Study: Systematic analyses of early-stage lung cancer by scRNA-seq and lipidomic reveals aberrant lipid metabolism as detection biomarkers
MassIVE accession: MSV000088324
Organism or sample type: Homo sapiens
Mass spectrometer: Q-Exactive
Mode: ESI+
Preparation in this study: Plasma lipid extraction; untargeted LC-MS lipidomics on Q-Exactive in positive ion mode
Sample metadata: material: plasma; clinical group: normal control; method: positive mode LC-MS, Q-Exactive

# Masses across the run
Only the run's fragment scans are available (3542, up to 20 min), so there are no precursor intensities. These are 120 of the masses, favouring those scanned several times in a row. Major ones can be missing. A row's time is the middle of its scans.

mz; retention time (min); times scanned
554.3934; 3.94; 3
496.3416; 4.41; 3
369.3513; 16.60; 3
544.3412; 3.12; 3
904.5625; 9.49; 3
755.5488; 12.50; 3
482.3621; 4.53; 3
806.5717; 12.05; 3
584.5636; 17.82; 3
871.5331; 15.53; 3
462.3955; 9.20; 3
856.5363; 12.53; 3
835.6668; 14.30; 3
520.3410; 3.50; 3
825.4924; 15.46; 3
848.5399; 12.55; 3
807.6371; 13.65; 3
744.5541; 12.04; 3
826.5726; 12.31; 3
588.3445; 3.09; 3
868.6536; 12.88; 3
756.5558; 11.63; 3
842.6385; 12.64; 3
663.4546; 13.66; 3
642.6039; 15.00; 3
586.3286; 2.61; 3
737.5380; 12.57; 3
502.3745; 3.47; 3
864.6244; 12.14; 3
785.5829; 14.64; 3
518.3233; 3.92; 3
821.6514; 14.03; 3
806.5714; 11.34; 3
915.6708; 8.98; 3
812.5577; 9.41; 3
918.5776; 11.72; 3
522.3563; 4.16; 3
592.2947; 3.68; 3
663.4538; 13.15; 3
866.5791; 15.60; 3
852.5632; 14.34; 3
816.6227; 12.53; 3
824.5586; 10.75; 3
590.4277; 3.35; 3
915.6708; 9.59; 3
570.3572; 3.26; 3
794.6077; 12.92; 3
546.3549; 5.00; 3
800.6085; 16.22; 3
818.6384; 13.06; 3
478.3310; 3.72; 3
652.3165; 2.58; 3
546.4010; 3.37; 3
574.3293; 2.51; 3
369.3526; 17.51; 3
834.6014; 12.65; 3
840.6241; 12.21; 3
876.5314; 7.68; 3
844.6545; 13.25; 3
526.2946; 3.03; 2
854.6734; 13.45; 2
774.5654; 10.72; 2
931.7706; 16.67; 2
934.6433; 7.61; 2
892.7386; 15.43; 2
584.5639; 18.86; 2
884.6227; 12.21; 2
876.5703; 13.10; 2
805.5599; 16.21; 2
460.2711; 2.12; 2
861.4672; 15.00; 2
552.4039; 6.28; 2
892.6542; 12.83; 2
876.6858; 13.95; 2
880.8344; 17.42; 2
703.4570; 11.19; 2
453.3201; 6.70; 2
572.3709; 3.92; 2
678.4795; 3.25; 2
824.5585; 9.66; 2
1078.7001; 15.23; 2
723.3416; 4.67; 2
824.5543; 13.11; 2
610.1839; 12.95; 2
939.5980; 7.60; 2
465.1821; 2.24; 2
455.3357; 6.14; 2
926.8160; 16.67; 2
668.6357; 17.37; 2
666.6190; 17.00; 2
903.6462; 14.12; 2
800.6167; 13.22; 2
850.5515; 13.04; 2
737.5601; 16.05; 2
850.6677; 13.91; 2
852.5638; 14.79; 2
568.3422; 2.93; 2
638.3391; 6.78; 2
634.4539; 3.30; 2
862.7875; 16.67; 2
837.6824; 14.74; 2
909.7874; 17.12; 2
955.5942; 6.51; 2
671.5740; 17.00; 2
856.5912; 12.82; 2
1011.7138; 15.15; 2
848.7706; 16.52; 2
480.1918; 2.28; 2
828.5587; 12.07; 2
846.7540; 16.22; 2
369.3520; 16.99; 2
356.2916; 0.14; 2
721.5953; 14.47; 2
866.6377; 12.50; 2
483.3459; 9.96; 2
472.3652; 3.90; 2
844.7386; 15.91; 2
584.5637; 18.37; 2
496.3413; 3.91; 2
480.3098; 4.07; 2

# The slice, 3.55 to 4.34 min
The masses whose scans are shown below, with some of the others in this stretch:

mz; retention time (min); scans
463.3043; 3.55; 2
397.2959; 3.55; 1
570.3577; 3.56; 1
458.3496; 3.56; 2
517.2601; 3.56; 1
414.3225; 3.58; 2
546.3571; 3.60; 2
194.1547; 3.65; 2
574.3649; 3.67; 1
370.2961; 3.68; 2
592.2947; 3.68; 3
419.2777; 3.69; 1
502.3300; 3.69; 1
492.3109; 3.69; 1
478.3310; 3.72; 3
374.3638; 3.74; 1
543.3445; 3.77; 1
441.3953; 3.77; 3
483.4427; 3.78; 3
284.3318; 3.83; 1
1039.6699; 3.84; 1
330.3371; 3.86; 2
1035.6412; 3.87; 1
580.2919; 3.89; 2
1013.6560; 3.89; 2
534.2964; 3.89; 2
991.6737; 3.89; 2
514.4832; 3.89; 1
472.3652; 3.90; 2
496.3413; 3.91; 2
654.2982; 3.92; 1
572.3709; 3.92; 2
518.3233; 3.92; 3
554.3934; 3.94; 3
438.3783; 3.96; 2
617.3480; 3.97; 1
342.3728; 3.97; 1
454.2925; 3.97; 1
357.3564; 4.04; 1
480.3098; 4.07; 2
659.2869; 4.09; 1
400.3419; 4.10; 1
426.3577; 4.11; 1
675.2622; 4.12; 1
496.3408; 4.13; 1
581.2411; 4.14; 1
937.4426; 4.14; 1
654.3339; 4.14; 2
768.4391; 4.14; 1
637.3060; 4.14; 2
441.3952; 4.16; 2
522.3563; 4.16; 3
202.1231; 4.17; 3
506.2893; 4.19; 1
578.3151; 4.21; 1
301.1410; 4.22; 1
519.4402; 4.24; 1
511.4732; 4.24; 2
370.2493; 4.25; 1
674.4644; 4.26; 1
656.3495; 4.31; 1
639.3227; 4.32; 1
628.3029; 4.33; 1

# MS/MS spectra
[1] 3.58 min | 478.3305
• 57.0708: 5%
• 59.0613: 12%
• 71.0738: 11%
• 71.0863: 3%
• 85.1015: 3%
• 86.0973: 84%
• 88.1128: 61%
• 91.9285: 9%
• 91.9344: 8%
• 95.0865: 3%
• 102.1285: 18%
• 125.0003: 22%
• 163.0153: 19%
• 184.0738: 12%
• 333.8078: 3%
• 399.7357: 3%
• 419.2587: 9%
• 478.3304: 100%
Likely the lipid LPC 16:0 (C24H50NO7P, [M+H-H2O]+). Estimated probability 0.90.
Fragment ions:
- 57.0708 = C4H9+
- 86.0973 = C5H12N+
- 88.1128 = C5H14N+
- 102.1285 = C6H16N+
- 125.0003 = C2H6O4P+
- 163.0153 = C5H8O4P+
- 184.0738 = C5H15NO4P+
- 419.2587 = C21H40O6P+ (C3H9N lost)
- 478.3304 = C24H49NO6P+ precursor

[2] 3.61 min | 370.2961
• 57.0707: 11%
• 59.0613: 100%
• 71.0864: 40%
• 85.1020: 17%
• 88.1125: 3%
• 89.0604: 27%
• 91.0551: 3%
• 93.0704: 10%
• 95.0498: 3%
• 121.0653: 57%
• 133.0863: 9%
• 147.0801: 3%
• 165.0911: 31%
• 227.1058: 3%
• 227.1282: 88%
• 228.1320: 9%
C21H40NO4+; most likely C21H36O4 as [M+NH4]+. No structure assigned. Estimated probability 0.98.
Fragment ions:
- 57.0707 = C4H9+
- 71.0864 = C5H11+
- 85.1020 = C6H13+
- 93.0704 = C7H9+
- 121.0653 = C8H9O+
- 165.0911 = C10H13O2+
- 227.1282 = C12H19O4+
Ranked candidates for C21H36O4 [M+NH4]+:
- 23% CCCCCCC(C)(C)c1ccc(OCCOCCOCCO)cc1
- 4% CCCCCC(C)(CC)c1ccc(OCCOCCOCCO)cc1
- 73% other

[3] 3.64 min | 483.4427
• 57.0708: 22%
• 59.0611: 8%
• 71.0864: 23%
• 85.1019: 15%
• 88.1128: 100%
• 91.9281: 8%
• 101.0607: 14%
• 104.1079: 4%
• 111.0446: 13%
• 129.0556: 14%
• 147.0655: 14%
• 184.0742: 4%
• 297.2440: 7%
C30H59O4+; most likely C30H58O4 as [M+H]+. No structure assigned. Estimated probability 0.90. Class: Fatty Acyls. A better scan would help confirm this.
Fragment ions:
- 57.0708 = C4H9+
- 71.0864 = C5H11+
- 85.1019 = C6H13+
- 101.0607 = C5H9O2+
- 111.0446 = C6H7O2+
- 129.0556 = C6H9O3+
- 147.0655 = C6H11O4+
- 297.2440 = C18H33O3+
Ranked candidates for C30H58O4 [M+H]+:
- 21% bis(10-methylundecyl) hexanedioate, CC(C)CCCCCCCCCOC(=O)CCCCC(=O)OCCCCCCCCCC(C)C
- 8% didodecyl hexanedioate, CCCCCCCCCCCCOC(=O)CCCCC(=O)OCCCCCCCCCCCC
- 4% bis(2-ethyldecyl) hexanedioate, CCCCCCCCC(CC)COC(=O)CCCCC(=O)OCC(CC)CCCCCCCC
- 4% bis(2-butyloctyl) hexanedioate, CCCCCCC(CCCC)COC(=O)CCCCC(=O)OCC(CCCC)CCCCCC
- 63% other

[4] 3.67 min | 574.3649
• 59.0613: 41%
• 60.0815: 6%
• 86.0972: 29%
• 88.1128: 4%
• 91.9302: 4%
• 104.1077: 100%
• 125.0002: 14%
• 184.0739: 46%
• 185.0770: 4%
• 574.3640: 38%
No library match. No confident formula. Low-mass fragments fit 104.1077 C5H14NO+, 86.0972 C5H12N+, 60.0815 C3H10N+, 59.0613 C2H7N2+.

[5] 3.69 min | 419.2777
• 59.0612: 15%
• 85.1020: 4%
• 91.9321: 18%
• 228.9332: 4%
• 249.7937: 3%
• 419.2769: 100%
Ion formula C23H40NaO5+; adduct and structure open. Another ion of the same compound would help confirm this.

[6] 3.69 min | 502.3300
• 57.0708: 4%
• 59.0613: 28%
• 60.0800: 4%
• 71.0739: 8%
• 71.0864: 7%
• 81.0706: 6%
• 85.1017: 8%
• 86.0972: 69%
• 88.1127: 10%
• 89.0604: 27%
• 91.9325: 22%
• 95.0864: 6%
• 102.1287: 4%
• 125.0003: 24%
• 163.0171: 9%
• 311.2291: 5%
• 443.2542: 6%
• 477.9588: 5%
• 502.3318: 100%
A weak lead: LPC 18:2, C26H50NO7P, [M+H-H2O]+. Estimated probability 0.60.
Fragment ions:
- 57.0708 = C4H9+
- 60.0800 = C3H10N+
- 71.0864 = C5H11+
- 81.0706 = C6H9+
- 85.1017 = C6H13+
- 86.0972 = C5H12N+
- 88.1127 = C5H14N+
- 95.0864 = C7H11+
- 102.1287 = C6H16N+
- 125.0003 = C2H6O4P+
- 163.0171 = C5H8O4P+
- 502.3318 = C26H49NO6P+ precursor

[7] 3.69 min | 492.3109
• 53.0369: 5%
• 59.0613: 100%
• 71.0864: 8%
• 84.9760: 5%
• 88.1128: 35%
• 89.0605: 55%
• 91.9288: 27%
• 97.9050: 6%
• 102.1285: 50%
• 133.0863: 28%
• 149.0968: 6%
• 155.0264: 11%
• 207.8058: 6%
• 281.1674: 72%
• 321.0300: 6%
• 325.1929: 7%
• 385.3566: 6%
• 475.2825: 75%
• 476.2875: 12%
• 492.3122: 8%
Tentative composition C25H47ClNO6+. Estimated probability 0.69.
Fragment ions:
- 71.0864 = C5H11+
- 149.0968 = C10H13O+
- 155.0264 = C8H8ClO+
- 475.2825 = C25H44ClO6+ (NH3 lost)
- 492.3122 = C25H47ClNO6+ precursor

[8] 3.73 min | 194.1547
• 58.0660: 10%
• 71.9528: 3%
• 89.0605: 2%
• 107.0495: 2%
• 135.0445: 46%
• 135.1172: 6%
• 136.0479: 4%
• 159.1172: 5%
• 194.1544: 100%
C12H20NO+; most likely C12H19NO as [M+H]+. No structure assigned.

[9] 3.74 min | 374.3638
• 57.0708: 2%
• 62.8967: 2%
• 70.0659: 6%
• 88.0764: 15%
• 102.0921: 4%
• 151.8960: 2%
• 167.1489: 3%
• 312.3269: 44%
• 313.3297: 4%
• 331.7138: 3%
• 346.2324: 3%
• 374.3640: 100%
[M+H]+ of C22H47NO3; a weak lead is 2-[hexadecyl-[2-(2-hydroxyethoxy)ethyl]amino]ethanol, CCCCCCCCCCCCCCCCN(CCO)CCOCCO or something close to it. Estimated probability 0.60.
Fragment ions:
- 57.0708 = C4H9+
- 70.0659 = C4H8N+
- 88.0764 = C4H10NO+
- 102.0921 = C5H12NO+
- 312.3269 = C20H42NO+ (C2H6O2 lost)
- 374.3640 = C22H48NO3+ precursor

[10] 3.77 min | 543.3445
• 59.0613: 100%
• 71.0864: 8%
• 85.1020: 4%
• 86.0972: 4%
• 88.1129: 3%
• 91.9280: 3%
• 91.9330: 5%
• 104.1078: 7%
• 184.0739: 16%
Tentative composition C31H47N2O6+. Another ion of the same compound would help confirm this. Estimated probability 0.82.
Fragment ions:
- 59.0613 = C2H7N2+
- 71.0864 = C5H11+
- 85.1020 = C6H13+
- 104.1078 = C5H14NO+

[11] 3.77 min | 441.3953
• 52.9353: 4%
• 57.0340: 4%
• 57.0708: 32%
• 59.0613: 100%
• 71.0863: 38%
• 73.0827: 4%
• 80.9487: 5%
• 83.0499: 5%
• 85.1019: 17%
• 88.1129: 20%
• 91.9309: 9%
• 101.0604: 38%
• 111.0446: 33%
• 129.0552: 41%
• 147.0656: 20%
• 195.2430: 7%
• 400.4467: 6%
C27H53O4+; most likely C27H52O4 as [M+H]+. No structure assigned. Estimated probability 0.90. Class: Fatty Acyls.
Fragment ions:
- 57.0340 = C3H5O+
- 57.0708 = C4H9+
- 71.0863 = C5H11+
- 83.0499 = C5H7O+
- 85.1019 = C6H13+
- 101.0604 = C5H9O2+
- 111.0446 = C6H7O2+
- 129.0552 = C6H9O3+
- 147.0656 = C6H11O4+
Ranked candidates for C27H52O4 [M+H]+:
- 14% CCCCCCCCCCCCCOC(=O)CCCCC(=O)OCCCCCCCC (in silico)
- 86% other

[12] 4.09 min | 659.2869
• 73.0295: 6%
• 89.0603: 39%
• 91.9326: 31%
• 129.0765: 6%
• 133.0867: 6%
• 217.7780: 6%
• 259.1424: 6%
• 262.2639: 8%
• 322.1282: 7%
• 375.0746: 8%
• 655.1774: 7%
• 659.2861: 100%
Tentatively CC(C)(C)c1ccc(OP2(=O)OCC3(CO2)COP(=O)(Oc2ccc(C(C)(C)C)cc2C(C)(C)C)OC3)c(C(C)(C)C)c1 (C33H50O8P2, [M+Na]+). Another ion of the same compound would help confirm this. Estimated probability 0.58.
Fragment ions:
- 73.0295 = C3H5O2+
- 375.0746 = C13H22NaO7P2+
- 659.2861 = C33H50NaO8P2+ precursor

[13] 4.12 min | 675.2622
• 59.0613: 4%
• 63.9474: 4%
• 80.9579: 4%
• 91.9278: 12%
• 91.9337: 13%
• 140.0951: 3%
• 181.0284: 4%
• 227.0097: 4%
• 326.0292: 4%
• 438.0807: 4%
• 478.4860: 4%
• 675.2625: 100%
Comes out with scan 12, and together they fit one molecule, C33H50O8P2, as [M+Na]+ there and [M+K]+ here. That would make the ion C33H50KO8P2+.

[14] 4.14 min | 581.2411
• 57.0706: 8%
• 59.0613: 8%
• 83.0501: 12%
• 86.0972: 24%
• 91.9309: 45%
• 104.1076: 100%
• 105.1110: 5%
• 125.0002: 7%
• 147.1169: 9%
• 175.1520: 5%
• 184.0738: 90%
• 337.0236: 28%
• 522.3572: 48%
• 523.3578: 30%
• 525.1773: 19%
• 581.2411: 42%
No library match. No confident formula. Low-mass fragments fit 104.1076 C5H14NO+, 86.0972 C5H12N+, 59.0613 C2H7N2+, 57.0706 C4H9+.

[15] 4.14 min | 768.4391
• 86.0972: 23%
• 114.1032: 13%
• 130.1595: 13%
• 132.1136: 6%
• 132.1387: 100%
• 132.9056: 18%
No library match. No confident formula. Low-mass fragments fit 132.1387 C7H18NO+, 132.1136 C5H14N3O+, 130.1595 C8H20N+, 86.0972 C5H12N+.

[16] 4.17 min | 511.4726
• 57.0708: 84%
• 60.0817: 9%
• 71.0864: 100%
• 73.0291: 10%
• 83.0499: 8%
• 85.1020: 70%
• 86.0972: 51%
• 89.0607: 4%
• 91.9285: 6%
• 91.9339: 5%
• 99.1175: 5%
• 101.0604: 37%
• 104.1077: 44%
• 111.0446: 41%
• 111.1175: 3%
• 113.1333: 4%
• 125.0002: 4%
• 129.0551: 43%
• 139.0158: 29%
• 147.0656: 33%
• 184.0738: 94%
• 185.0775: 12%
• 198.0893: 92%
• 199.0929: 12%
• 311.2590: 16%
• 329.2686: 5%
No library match. No confident formula. Low-mass fragments fit 104.1077 C5H14NO+, 86.0972 C5H12N+, 85.1020 C6H13+, 73.0291 C3H5O2+, 71.0864 C5H11+, 60.0817 C3H10N+, 57.0708 C4H9+.

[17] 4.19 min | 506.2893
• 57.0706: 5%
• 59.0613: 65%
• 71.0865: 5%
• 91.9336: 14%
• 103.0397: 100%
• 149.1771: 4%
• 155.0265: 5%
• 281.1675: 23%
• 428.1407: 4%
C25H45ClNO7+; most likely C25H41ClO7 as [M+NH4]+. No structure assigned. A better scan would help confirm this. Estimated probability 0.85.
Fragment ions:
- 57.0706 = C4H9+
- 71.0865 = C5H11+
- 103.0397 = C4H7O3+
- 155.0265 = C8H8ClO+
- 281.1675 = C17H26ClO+
Ranked candidates for C25H41ClO7 [M+NH4]+:
- 10% CCCCCCCCCc1ccc(OCCOCCOCCOCCOCC(=O)O)c(Cl)c1 (in silico)
- 90% other

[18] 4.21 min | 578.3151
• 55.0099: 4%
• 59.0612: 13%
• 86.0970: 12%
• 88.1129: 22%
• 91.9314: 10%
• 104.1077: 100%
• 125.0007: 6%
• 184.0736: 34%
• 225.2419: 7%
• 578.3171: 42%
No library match. No confident formula. Low-mass fragments fit 104.1077 C5H14NO+, 88.1129 C5H14N+, 86.0970 C5H12N+, 59.0612 C2H7N2+.

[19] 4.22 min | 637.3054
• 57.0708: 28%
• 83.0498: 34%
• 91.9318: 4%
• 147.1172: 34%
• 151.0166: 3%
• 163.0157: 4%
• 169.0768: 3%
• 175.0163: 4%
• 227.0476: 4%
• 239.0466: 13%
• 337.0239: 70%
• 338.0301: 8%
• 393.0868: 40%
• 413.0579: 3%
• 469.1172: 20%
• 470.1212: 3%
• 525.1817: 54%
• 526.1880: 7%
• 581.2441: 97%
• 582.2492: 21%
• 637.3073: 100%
Comes out with scan 12, and the two masses fit one molecule, C33H50O8P2, as [M+Na]+ there and [M+H]+ here. So this ion is probably C33H51O8P2+.
Fragment ions:
- 57.0708 = C4H9+
- 83.0498 = C5H7O+
- 147.1172 = C11H15+
- 175.0163 = C6H8O4P+
- 227.0476 = C10H12O4P+
- 393.0868 = C15H23O8P2+
- 469.1172 = C21H27O8P2+
- 525.1817 = C25H35O8P2+
- 581.2441 = C29H43O8P2+ (C4H8 lost)
- 637.3073 = C33H51O8P2+ precursor

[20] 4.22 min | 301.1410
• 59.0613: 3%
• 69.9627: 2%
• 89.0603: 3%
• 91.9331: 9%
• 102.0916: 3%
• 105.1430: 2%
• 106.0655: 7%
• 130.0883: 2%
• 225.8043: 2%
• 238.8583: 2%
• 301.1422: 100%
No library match. No confident formula. Low-mass fragments fit 106.0655 C7H8N+, 89.0603 C4H9O2+, 59.0613 C2H7N2+.

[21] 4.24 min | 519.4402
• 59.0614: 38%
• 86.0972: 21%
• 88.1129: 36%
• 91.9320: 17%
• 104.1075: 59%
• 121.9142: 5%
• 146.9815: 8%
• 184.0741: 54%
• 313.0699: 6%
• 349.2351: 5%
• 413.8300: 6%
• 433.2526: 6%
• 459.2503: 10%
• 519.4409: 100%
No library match. No confident formula. Low-mass fragments fit 104.1075 C5H14NO+, 88.1129 C5H14N+, 86.0972 C5H12N+, 59.0614 C2H7N2+.

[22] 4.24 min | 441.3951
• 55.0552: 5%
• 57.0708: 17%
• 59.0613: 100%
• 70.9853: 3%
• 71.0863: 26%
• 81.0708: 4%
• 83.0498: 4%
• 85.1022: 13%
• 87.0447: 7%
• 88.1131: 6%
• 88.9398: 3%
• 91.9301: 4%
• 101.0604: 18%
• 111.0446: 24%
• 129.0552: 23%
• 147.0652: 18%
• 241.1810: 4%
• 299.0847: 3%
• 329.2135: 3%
C27H53O4+; most likely C27H52O4 as [M+H]+. No structure assigned. Estimated probability 0.90. Class: Fatty Acyls.
Fragment ions:
- 55.0552 = C4H7+
- 57.0708 = C4H9+
- 71.0863 = C5H11+
- 85.1022 = C6H13+
- 87.0447 = C4H7O2+
- 101.0604 = C5H9O2+
- 111.0446 = C6H7O2+
- 129.0552 = C6H9O3+
- 147.0652 = C6H11O4+
- 241.1810 = C14H25O3+
Ranked candidates for C27H52O4 [M+H]+:
- 14% CCCCCCCCCCCCCOC(=O)CCCCC(=O)OCCCCCCCC (in silico)
- 86% other

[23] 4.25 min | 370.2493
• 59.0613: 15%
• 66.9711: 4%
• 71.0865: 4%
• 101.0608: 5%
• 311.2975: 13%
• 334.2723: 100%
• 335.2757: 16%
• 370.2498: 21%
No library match. No confident formula. Precursor loses HCl to 334.2723. Low-mass fragments fit 59.0613 C2H7N2+.

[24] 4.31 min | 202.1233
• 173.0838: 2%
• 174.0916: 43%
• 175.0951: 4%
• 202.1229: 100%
Tentatively 6-ethoxy-2,4-dimethylquinoline, CCOc1ccc2nc(C)cc(C)c2c1 (C13H15NO, [M+H]+). Estimated probability 0.67. Class: Quinolines and derivatives.
Fragment ions:
- 174.0916 = C11H12NO+ (C2H4 lost)
- 202.1229 = C13H16NO+ precursor
Ranked candidates for C13H15NO [M+H]+:
- 67% 6-ethoxy-2,4-dimethylquinoline, CCOc1ccc2nc(C)cc(C)c2c1
- 33% other

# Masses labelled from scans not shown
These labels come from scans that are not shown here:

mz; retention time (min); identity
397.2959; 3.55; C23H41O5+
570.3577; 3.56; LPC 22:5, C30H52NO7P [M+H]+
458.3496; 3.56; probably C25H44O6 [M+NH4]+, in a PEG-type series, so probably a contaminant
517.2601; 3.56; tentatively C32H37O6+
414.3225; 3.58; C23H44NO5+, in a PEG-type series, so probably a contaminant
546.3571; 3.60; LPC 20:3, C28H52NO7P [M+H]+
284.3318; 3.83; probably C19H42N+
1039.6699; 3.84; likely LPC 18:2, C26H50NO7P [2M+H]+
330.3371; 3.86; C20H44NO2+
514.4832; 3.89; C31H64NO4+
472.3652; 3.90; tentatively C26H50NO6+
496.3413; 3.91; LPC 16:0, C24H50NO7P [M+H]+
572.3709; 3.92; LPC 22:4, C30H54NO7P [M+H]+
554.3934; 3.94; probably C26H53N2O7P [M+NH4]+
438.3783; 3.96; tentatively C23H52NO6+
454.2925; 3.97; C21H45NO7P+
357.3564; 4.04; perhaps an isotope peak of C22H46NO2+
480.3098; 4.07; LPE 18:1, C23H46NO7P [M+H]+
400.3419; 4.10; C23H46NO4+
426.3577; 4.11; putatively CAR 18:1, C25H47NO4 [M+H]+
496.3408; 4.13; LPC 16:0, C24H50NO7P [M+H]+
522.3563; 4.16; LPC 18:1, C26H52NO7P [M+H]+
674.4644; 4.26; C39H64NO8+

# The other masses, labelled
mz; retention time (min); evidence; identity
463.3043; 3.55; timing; probably [M+Na]+ of the molecule that gives 458.3496 (C25H44O6), in a PEG-type series, so probably a contaminant
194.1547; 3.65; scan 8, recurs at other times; probably C12H19NO [M+H]+ (perhaps background, or a peak's tail)
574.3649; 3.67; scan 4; unknown
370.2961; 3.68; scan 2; probably C21H36O4 [M+NH4]+, in a PEG-type series, so probably a contaminant
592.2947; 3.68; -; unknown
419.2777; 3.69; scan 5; probably C23H40NaO5+
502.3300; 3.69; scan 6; tentatively LPC 18:2, C26H50NO7P [M+H-H2O]+
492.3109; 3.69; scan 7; tentatively C25H47ClNO6+
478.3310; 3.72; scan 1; likely LPC 16:0, C24H50NO7P [M+H-H2O]+
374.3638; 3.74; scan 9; tentatively 2-[hexadecyl-[2-(2-hydroxyethoxy)ethyl]amino]ethanol or an isomer, C22H47NO3 [M+H]+, usually a lab contaminant
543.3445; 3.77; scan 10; tentatively C31H47N2O6+
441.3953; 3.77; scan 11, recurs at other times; probably C27H52O4 [M+H]+ (perhaps background, or a peak's tail)
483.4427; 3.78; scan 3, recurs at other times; probably C30H58O4 [M+H]+ (perhaps background, or a peak's tail)
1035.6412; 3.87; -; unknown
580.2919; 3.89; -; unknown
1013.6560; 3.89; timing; probably [2M+Na]+ of the molecule that gives 496.3413 (LPC 16:0)
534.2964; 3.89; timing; probably [M+K]+ of the molecule that gives 496.3413 (LPC 16:0)
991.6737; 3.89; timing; probably [2M+H]+ of the molecule that gives 496.3413 (LPC 16:0)
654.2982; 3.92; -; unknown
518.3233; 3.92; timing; probably [M+Na]+ of the molecule that gives 496.3413 (LPC 16:0)
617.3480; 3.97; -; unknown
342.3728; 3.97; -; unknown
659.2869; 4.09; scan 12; tentatively CC(C)(C)c1ccc(OP2(=O)OCC3(CO2)COP(=O)(Oc2ccc(C(C)(C)C)cc2C(C)(C)C)OC3)c(C(C)(C)C)c1, C33H50O8P2 [M+Na]+, usually a lab contaminant
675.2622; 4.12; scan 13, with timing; probably [M+K]+ of the molecule that gives 659.2869 (C33H50O8P2), usually a lab contaminant
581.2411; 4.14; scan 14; unknown
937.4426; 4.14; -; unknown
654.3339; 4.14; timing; probably [M+NH4]+ of the molecule that gives 659.2869 (C33H50O8P2), usually a lab contaminant
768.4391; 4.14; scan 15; unknown
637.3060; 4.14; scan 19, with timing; probably [M+H]+ of the molecule that gives 659.2869 (C33H50O8P2), usually a lab contaminant
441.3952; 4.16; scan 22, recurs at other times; probably C27H52O4 [M+H]+ (perhaps background, or a peak's tail)
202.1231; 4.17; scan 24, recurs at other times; tentatively 6-ethoxy-2,4-dimethylquinoline, C13H15NO [M+H]+ (perhaps background, or a peak's tail)
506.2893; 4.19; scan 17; probably C25H41ClO7 [M+NH4]+
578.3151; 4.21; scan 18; unknown
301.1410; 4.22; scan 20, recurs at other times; unknown (perhaps background, or a peak's tail)
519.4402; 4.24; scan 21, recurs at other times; unknown (perhaps background, or a peak's tail)
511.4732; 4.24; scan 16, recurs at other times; unknown (perhaps background, or a peak's tail)
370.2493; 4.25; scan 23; unknown
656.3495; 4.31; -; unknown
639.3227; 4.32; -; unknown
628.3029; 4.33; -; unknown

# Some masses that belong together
- At 3.56 min, 2 masses probably come from one molecule, C25H44O6, in a PEG-type series, so probably a contaminant: 458.3496 [M+NH4]+ and 463.3043 [M+Na]+.
- At 3.91 min, 5 masses probably come from one molecule, LPC 16:0 (C24H50NO7P): 496.3413 [M+H]+, 518.3233 [M+Na]+, 534.2964 [M+K]+, 991.6737 [2M+H]+ and 1013.6560 [2M+Na]+.
- At 4.09 min, 4 masses probably come from one molecule, tentatively CC(C)(C)c1ccc(OP2(=O)OCC3(CO2)COP(=O)(Oc2ccc(C(C)(C)C)cc2C(C)(C)C)OC3)c(C(C)(C)C)c1 (C33H50O8P2), usually a lab contaminant: 659.2869 [M+Na]+, 637.3060 [M+H]+, 654.3339 [M+NH4]+ and 675.2622 [M+K]+.